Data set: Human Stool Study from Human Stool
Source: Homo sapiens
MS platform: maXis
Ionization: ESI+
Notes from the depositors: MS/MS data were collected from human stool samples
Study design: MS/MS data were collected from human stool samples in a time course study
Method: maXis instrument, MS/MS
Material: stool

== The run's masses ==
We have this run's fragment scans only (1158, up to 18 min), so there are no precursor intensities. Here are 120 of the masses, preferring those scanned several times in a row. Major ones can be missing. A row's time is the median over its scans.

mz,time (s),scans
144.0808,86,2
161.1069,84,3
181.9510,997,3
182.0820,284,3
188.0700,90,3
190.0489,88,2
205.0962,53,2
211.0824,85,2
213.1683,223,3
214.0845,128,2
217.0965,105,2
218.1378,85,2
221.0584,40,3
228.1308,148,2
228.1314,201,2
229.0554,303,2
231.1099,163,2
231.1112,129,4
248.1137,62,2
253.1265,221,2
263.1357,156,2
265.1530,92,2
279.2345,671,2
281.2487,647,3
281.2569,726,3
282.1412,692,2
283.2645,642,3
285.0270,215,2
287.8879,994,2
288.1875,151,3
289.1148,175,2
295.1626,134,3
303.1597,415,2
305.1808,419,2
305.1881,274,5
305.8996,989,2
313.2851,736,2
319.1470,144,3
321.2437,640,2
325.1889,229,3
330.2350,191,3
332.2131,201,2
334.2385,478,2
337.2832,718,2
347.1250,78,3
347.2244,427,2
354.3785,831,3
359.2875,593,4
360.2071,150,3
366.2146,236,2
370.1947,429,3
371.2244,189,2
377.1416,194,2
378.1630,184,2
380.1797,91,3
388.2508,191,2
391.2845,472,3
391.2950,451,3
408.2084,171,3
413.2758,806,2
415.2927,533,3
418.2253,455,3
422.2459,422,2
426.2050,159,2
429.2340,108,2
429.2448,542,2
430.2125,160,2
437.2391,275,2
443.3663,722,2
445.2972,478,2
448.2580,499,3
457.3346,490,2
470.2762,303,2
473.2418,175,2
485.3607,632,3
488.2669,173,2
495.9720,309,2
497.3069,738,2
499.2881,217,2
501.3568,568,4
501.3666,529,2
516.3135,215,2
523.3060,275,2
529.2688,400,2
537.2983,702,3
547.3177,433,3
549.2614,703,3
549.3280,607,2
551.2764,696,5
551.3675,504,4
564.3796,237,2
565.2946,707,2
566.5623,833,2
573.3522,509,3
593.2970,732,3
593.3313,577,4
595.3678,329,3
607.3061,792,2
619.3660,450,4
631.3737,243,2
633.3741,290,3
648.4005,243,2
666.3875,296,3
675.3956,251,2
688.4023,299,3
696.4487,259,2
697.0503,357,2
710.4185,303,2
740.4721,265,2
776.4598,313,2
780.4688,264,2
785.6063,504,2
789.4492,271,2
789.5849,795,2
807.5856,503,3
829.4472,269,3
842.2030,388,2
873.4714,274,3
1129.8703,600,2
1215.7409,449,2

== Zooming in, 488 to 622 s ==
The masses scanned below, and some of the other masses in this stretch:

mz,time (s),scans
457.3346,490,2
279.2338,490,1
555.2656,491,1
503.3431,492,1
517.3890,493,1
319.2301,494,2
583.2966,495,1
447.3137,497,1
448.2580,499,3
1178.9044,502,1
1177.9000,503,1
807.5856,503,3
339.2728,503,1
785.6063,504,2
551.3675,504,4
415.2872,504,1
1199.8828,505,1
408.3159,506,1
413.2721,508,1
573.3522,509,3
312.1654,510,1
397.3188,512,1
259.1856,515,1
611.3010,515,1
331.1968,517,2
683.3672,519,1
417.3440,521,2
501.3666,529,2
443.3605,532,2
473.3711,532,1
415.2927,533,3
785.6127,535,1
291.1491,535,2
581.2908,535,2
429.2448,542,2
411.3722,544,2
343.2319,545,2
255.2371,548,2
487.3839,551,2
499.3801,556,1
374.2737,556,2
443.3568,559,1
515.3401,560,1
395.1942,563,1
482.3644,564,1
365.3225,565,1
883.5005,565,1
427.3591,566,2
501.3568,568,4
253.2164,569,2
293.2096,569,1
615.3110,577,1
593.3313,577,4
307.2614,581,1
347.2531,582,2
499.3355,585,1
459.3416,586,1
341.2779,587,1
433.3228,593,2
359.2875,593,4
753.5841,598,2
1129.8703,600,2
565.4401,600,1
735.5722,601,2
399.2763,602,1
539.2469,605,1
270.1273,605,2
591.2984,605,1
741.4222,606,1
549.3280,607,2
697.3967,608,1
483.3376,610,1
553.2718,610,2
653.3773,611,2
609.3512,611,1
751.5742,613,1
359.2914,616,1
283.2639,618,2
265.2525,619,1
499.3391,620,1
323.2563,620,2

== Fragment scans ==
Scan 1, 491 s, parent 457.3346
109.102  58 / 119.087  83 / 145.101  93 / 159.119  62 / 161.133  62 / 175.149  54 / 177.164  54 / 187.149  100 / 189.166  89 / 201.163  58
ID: Composition C29H45O4+; not identified further.
Peak formulas, by exact mass: 109.102: C8H13+; 145.101: C11H13+; 161.133: C12H17+; 175.149: C13H19+; 177.164: C13H21+; 187.149: C14H19+; 189.166: C14H21+; 201.163: C15H21+

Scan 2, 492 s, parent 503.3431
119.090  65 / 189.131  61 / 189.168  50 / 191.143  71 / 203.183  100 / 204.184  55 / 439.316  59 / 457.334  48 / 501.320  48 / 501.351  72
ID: Mass differences fit CH2O2 to 457.334.

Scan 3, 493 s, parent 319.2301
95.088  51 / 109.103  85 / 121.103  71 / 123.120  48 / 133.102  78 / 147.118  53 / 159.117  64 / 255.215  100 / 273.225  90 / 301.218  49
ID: Ion formula probably C20H31O3+. A better scan would help confirm this.
Peak formulas, by exact mass: 109.103: C8H13+; 121.103: C9H13+; 133.102: C10H13+; 147.118: C11H15+; 159.117: C12H15+; 301.218: C20H29O2+ loss of H2O

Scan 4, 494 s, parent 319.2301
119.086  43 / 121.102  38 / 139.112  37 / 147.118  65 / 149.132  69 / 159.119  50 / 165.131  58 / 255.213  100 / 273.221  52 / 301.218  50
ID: Ion formula probably C20H31O3+.
Peak formulas, by exact mass: 119.086: C9H11+; 121.102: C9H13+; 139.112: C9H15O+; 147.118: C11H15+; 149.132: C11H17+; 255.213: C19H27+ loss of CH2O2 + H2O; 273.221: C19H29O+ loss of CH2O2; 301.218: C20H29O2+ loss of H2O

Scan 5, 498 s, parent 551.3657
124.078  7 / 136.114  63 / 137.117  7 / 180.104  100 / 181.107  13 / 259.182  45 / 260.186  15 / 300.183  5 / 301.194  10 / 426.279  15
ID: Low-mass fragments fit 136.114 C9H14N+, 124.078 C7H10NO+.

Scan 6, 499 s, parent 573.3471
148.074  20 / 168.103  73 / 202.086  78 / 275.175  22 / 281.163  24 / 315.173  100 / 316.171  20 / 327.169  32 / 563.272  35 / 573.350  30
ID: Unknown.

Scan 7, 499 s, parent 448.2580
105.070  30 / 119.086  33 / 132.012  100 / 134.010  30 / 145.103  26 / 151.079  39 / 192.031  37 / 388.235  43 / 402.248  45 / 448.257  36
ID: Mass differences fit C2H4O2 to 388.235.

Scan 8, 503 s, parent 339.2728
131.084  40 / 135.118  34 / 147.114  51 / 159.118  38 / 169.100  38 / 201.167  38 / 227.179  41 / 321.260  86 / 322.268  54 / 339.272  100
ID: Mass differences fit H2O to 321.260. Low-mass fragments fit 135.118 C10H15+.

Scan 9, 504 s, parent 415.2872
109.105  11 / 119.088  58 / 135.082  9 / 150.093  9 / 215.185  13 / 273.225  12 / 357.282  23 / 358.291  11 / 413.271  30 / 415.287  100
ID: Ion formula probably C26H39O4+. A better scan would help confirm this.

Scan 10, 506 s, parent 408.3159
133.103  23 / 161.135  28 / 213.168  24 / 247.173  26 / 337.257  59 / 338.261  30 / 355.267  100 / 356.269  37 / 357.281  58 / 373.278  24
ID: Mass differences fit H2O + NH3 to 373.278.

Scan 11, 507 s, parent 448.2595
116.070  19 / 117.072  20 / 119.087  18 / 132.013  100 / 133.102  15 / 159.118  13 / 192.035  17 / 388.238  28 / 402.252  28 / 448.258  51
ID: Mass differences fit CH2O2 to 402.252, C2H4O2 to 388.238. Low-mass fragments fit 116.070 C5H10NO2+.

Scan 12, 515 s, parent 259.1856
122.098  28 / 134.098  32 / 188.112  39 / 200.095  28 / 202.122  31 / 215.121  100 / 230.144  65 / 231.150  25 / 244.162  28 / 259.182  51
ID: Not annotated.

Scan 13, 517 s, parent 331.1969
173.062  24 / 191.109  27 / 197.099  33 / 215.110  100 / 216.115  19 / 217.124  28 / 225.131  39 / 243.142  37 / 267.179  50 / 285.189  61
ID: Mass differences fit CH2O2 to 285.189, CH2O2 + H2O to 267.179.

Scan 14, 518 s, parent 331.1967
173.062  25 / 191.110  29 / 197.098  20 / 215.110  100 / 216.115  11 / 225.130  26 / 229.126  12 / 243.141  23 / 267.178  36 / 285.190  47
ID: Mass differences fit CH2O2 to 285.190, CH2O2 + H2O to 267.178.

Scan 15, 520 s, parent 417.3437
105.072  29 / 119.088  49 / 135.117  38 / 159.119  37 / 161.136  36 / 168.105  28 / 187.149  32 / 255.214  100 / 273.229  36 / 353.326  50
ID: Mass differences fit CH2O2 + H2O to 353.326.

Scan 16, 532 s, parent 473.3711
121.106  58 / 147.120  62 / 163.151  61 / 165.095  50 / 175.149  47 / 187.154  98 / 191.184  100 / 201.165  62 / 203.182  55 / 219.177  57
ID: Not annotated.

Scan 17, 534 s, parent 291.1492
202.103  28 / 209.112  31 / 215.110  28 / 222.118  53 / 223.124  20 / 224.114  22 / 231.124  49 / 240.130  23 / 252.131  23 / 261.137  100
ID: Mass differences fit CH2O to 261.137.

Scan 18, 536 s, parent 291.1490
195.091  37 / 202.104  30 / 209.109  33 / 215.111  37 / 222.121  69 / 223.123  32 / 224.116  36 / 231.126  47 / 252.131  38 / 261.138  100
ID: Mass differences fit CH2O to 261.138, C2H4O2 to 231.126.

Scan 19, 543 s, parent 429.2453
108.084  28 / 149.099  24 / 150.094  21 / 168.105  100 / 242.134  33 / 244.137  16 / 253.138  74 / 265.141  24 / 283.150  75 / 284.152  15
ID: No confident match or formula.

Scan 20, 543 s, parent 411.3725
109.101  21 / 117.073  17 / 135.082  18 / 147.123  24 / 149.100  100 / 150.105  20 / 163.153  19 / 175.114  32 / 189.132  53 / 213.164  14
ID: Unknown.

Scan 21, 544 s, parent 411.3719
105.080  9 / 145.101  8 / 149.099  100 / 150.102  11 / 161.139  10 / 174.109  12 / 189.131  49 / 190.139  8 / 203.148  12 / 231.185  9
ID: Low-mass fragments fit 161.139 C6H17N4O+.

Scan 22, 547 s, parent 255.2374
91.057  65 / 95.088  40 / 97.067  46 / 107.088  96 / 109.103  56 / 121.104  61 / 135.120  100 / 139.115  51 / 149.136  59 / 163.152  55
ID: No annotation.

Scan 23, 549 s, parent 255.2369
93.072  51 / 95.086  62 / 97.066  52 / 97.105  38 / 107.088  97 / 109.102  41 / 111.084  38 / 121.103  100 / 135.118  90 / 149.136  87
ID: Unknown.

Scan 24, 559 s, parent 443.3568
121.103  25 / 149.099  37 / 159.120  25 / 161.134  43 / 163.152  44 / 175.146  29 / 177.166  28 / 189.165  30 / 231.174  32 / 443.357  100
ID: Ion formula probably C29H47O3+. A better scan would help confirm this. Some main peaks are unassigned, so the spectrum may be mixed.

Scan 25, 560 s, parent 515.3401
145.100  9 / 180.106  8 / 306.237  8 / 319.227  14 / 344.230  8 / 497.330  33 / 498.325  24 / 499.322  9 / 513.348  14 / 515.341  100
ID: Ion formula probably C29H48NaO6+. A better scan would help confirm this.

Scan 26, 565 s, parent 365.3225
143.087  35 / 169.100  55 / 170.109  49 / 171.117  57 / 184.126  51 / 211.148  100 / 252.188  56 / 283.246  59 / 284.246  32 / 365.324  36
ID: Ion formula probably C27H41+.
Peak formulas, by exact mass: 143.087: C11H11+; 169.100: C13H13+; 171.117: C13H15+; 211.148: C16H19+; 365.324: C27H41+ (precursor)
Ranked candidates: Cc1cc2c(c3c1C(C(C)CCCC(C)C)CC3)CCC1CC(O)CCC21C as [M+H-H2O]+ (9%); Cc1c2c(cc3c1CCC1(C)C3CCC1C(C)CCCC(C)C)C=CCC2 as [M+H]+ (5%); none of these (86%)

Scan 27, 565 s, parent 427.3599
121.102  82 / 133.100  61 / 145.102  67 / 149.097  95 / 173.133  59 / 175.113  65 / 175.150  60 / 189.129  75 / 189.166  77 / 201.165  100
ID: C29H47O2+; most likely C29H46O2 as [M+H]+. No structure assigned.
Peak formulas, by exact mass: 121.102: C9H13+; 133.100: C10H13+; 145.102: C11H13+; 149.097: C10H13O+; 173.133: C13H17+; 175.113: C12H15O+; 175.150: C13H19+; 189.129: C13H17O+; 189.166: C14H21+; 201.165: C15H21+

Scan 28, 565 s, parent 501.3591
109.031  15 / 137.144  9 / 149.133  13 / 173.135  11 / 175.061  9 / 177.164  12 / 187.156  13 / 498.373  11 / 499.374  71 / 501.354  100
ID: Low-mass fragments fit 149.133 C11H17+.

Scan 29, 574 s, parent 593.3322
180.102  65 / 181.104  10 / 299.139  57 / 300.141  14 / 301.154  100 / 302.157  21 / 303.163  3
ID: Composition C33H45N4O6+; not identified further. Likely class: Tetrapyrroles and derivatives.
Peak formulas, by exact mass: 180.102: C10H14NO2+

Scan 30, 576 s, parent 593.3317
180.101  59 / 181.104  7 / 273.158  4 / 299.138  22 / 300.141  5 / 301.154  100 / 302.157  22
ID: Composition C33H45N4O6+; not identified further. Likely class: Tetrapyrroles and derivatives. A better scan would help confirm this.
Peak formulas, by exact mass: 180.101: C10H14NO2+

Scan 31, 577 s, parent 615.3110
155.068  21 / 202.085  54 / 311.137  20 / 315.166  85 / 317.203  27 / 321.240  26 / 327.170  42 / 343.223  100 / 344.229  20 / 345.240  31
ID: Ion formula probably C33H44N4NaO6+. This ion alone may not settle the call.

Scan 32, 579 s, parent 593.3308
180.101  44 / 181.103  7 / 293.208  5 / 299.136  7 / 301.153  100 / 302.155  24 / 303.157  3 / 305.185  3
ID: Composition C33H45N4O6+; not identified further. A better scan would help confirm this.
Peak formulas, by exact mass: 293.208: C13H29N2O5+

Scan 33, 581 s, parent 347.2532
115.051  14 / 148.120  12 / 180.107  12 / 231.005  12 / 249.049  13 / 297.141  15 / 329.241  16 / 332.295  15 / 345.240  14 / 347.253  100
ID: Ion formula probably C20H36NaO3+. This ion alone may not settle the call. Some main peaks are unassigned, so the spectrum may be mixed.

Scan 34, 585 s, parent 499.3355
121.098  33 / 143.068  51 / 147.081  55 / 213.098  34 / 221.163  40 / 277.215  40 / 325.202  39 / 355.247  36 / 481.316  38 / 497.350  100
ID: Ion formula probably C31H47O5+. A better scan would help confirm this.

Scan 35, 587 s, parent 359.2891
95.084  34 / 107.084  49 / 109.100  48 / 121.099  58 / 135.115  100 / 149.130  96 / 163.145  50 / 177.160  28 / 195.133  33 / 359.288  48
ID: Tentative formulas, best first: C19H39N2O4+, score 0.89. If right, neutral C19H38N2O4, [M+H]+. If C19H39N2O4+: fragment formulas: 195.133 C7H19N2O4+, 177.160 C8H21N2O2+, 163.145 C7H19N2O2+, 149.130 C6H17N2O2+, 135.115 C5H15N2O2+, 121.099 C4H13N2O2+, 109.100 C8H13+, 107.084 C8H11+, 95.084 C7H11+.

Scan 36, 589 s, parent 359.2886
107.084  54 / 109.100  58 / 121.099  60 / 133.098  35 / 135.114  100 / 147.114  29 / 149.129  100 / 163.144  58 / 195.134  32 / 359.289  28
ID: Tentative formulas, best first: C19H39N2O4+, score 0.34.

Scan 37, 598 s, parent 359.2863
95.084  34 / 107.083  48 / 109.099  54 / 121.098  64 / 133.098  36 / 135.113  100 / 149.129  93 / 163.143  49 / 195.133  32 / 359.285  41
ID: Tentative formulas, best first: C19H39N2O4+, score 0.24.

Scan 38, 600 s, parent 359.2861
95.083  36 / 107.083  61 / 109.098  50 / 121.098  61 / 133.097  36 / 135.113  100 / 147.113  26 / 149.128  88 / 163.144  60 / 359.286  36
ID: Tentative formulas, best first: C19H39N2O4+, score 0.15.

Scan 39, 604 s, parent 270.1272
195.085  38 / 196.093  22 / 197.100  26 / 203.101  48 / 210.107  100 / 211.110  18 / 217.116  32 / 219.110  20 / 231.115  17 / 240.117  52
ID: Mass differences fit CH2O to 240.117, C2H4O2 to 210.107.

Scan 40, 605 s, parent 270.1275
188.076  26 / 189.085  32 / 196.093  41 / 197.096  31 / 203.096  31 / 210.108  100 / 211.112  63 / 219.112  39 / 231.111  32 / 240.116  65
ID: Mass differences fit CH2O to 240.116, C2H4O2 to 210.108. Tentative formulas, best first: C12H20N3O2S+, score 0.23.

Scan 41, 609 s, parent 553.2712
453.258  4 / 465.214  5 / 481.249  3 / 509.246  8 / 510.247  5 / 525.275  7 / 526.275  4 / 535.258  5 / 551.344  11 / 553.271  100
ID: Mass differences fit H2O to 535.258, CO to 525.275.

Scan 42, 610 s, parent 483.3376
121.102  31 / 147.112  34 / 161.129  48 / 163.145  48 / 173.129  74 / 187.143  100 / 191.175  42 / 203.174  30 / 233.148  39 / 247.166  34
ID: Low-mass fragments fit 121.102 C9H13+.

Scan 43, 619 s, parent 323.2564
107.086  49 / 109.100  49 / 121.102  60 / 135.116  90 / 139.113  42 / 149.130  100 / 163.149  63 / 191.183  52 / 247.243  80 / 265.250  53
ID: Ion formula probably C18H36NaO3+.
Peak formulas, by exact mass: 107.086: C8H11+; 121.102: C9H13+; 139.113: C9H15O+; 163.149: C12H19+
Ranked candidates for C18H36O3 [M+Na]+: 18-hydroxyoctadecanoic acid, O=C(O)CCCCCCCCCCCCCCCCCO (24%); 10(S)-Hydroxyoctadecanoic acid, CCCCCCCCC(O)CCCCCCCCC(=O)O (11%); 9-hydroxy-octadecanoate, CCCCCCCCCC(O)CCCCCCCC(=O)O (4%); 11-Hydroxystearic acid, CCCCCCCC(O)CCCCCCCCCC(=O)O (4%); none of these (57%)

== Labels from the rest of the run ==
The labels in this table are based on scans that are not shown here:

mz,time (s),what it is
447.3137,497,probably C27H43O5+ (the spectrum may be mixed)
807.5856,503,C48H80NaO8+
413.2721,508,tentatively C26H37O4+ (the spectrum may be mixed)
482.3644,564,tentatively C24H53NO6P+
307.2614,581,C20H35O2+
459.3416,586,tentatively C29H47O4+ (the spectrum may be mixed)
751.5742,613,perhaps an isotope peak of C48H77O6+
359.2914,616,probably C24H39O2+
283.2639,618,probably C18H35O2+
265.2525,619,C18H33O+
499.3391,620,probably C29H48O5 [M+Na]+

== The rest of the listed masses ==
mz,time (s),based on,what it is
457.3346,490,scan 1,C29H45O4+
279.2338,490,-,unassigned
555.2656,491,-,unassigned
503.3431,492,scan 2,unassigned
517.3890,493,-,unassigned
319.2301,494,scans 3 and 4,tentatively C20H31O3+
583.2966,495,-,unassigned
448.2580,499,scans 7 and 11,unassigned
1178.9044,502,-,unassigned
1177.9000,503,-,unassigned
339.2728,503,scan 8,unassigned
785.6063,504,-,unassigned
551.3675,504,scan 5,unassigned
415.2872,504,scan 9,tentatively C26H39O4+
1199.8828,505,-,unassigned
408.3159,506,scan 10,unassigned
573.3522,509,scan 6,unassigned
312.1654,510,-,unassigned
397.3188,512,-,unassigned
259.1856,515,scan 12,unassigned
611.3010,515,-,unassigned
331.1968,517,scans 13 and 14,unassigned
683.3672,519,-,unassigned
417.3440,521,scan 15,unassigned
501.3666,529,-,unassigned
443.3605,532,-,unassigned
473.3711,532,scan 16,unassigned
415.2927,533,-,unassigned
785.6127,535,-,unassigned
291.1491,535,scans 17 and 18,unassigned
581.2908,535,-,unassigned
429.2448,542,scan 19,unassigned
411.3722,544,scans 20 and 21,unassigned
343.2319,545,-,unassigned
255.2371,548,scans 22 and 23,unassigned
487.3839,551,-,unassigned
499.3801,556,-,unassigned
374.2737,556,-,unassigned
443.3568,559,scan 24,tentatively C29H47O3+ (the spectrum may be mixed)
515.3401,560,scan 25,tentatively C29H48NaO6+
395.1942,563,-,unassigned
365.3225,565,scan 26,tentatively C27H41+
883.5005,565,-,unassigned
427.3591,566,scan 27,probably C29H46O2 [M+H]+
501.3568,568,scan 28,unassigned
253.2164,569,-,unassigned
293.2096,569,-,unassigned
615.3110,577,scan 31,tentatively C33H44N4NaO6+
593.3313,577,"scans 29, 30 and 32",C33H45N4O6+
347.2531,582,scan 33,tentatively C20H36NaO3+ (the spectrum may be mixed)
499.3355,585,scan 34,tentatively C31H47O5+
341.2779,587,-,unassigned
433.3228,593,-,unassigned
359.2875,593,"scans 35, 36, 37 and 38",unassigned
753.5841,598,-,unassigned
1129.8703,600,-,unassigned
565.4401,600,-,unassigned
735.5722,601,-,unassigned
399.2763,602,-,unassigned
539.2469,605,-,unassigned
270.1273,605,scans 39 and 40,unassigned
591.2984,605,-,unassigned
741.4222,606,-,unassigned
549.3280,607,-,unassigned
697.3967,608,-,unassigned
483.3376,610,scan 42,unassigned
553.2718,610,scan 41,unassigned
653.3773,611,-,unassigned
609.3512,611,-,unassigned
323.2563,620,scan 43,tentatively C18H36NaO3+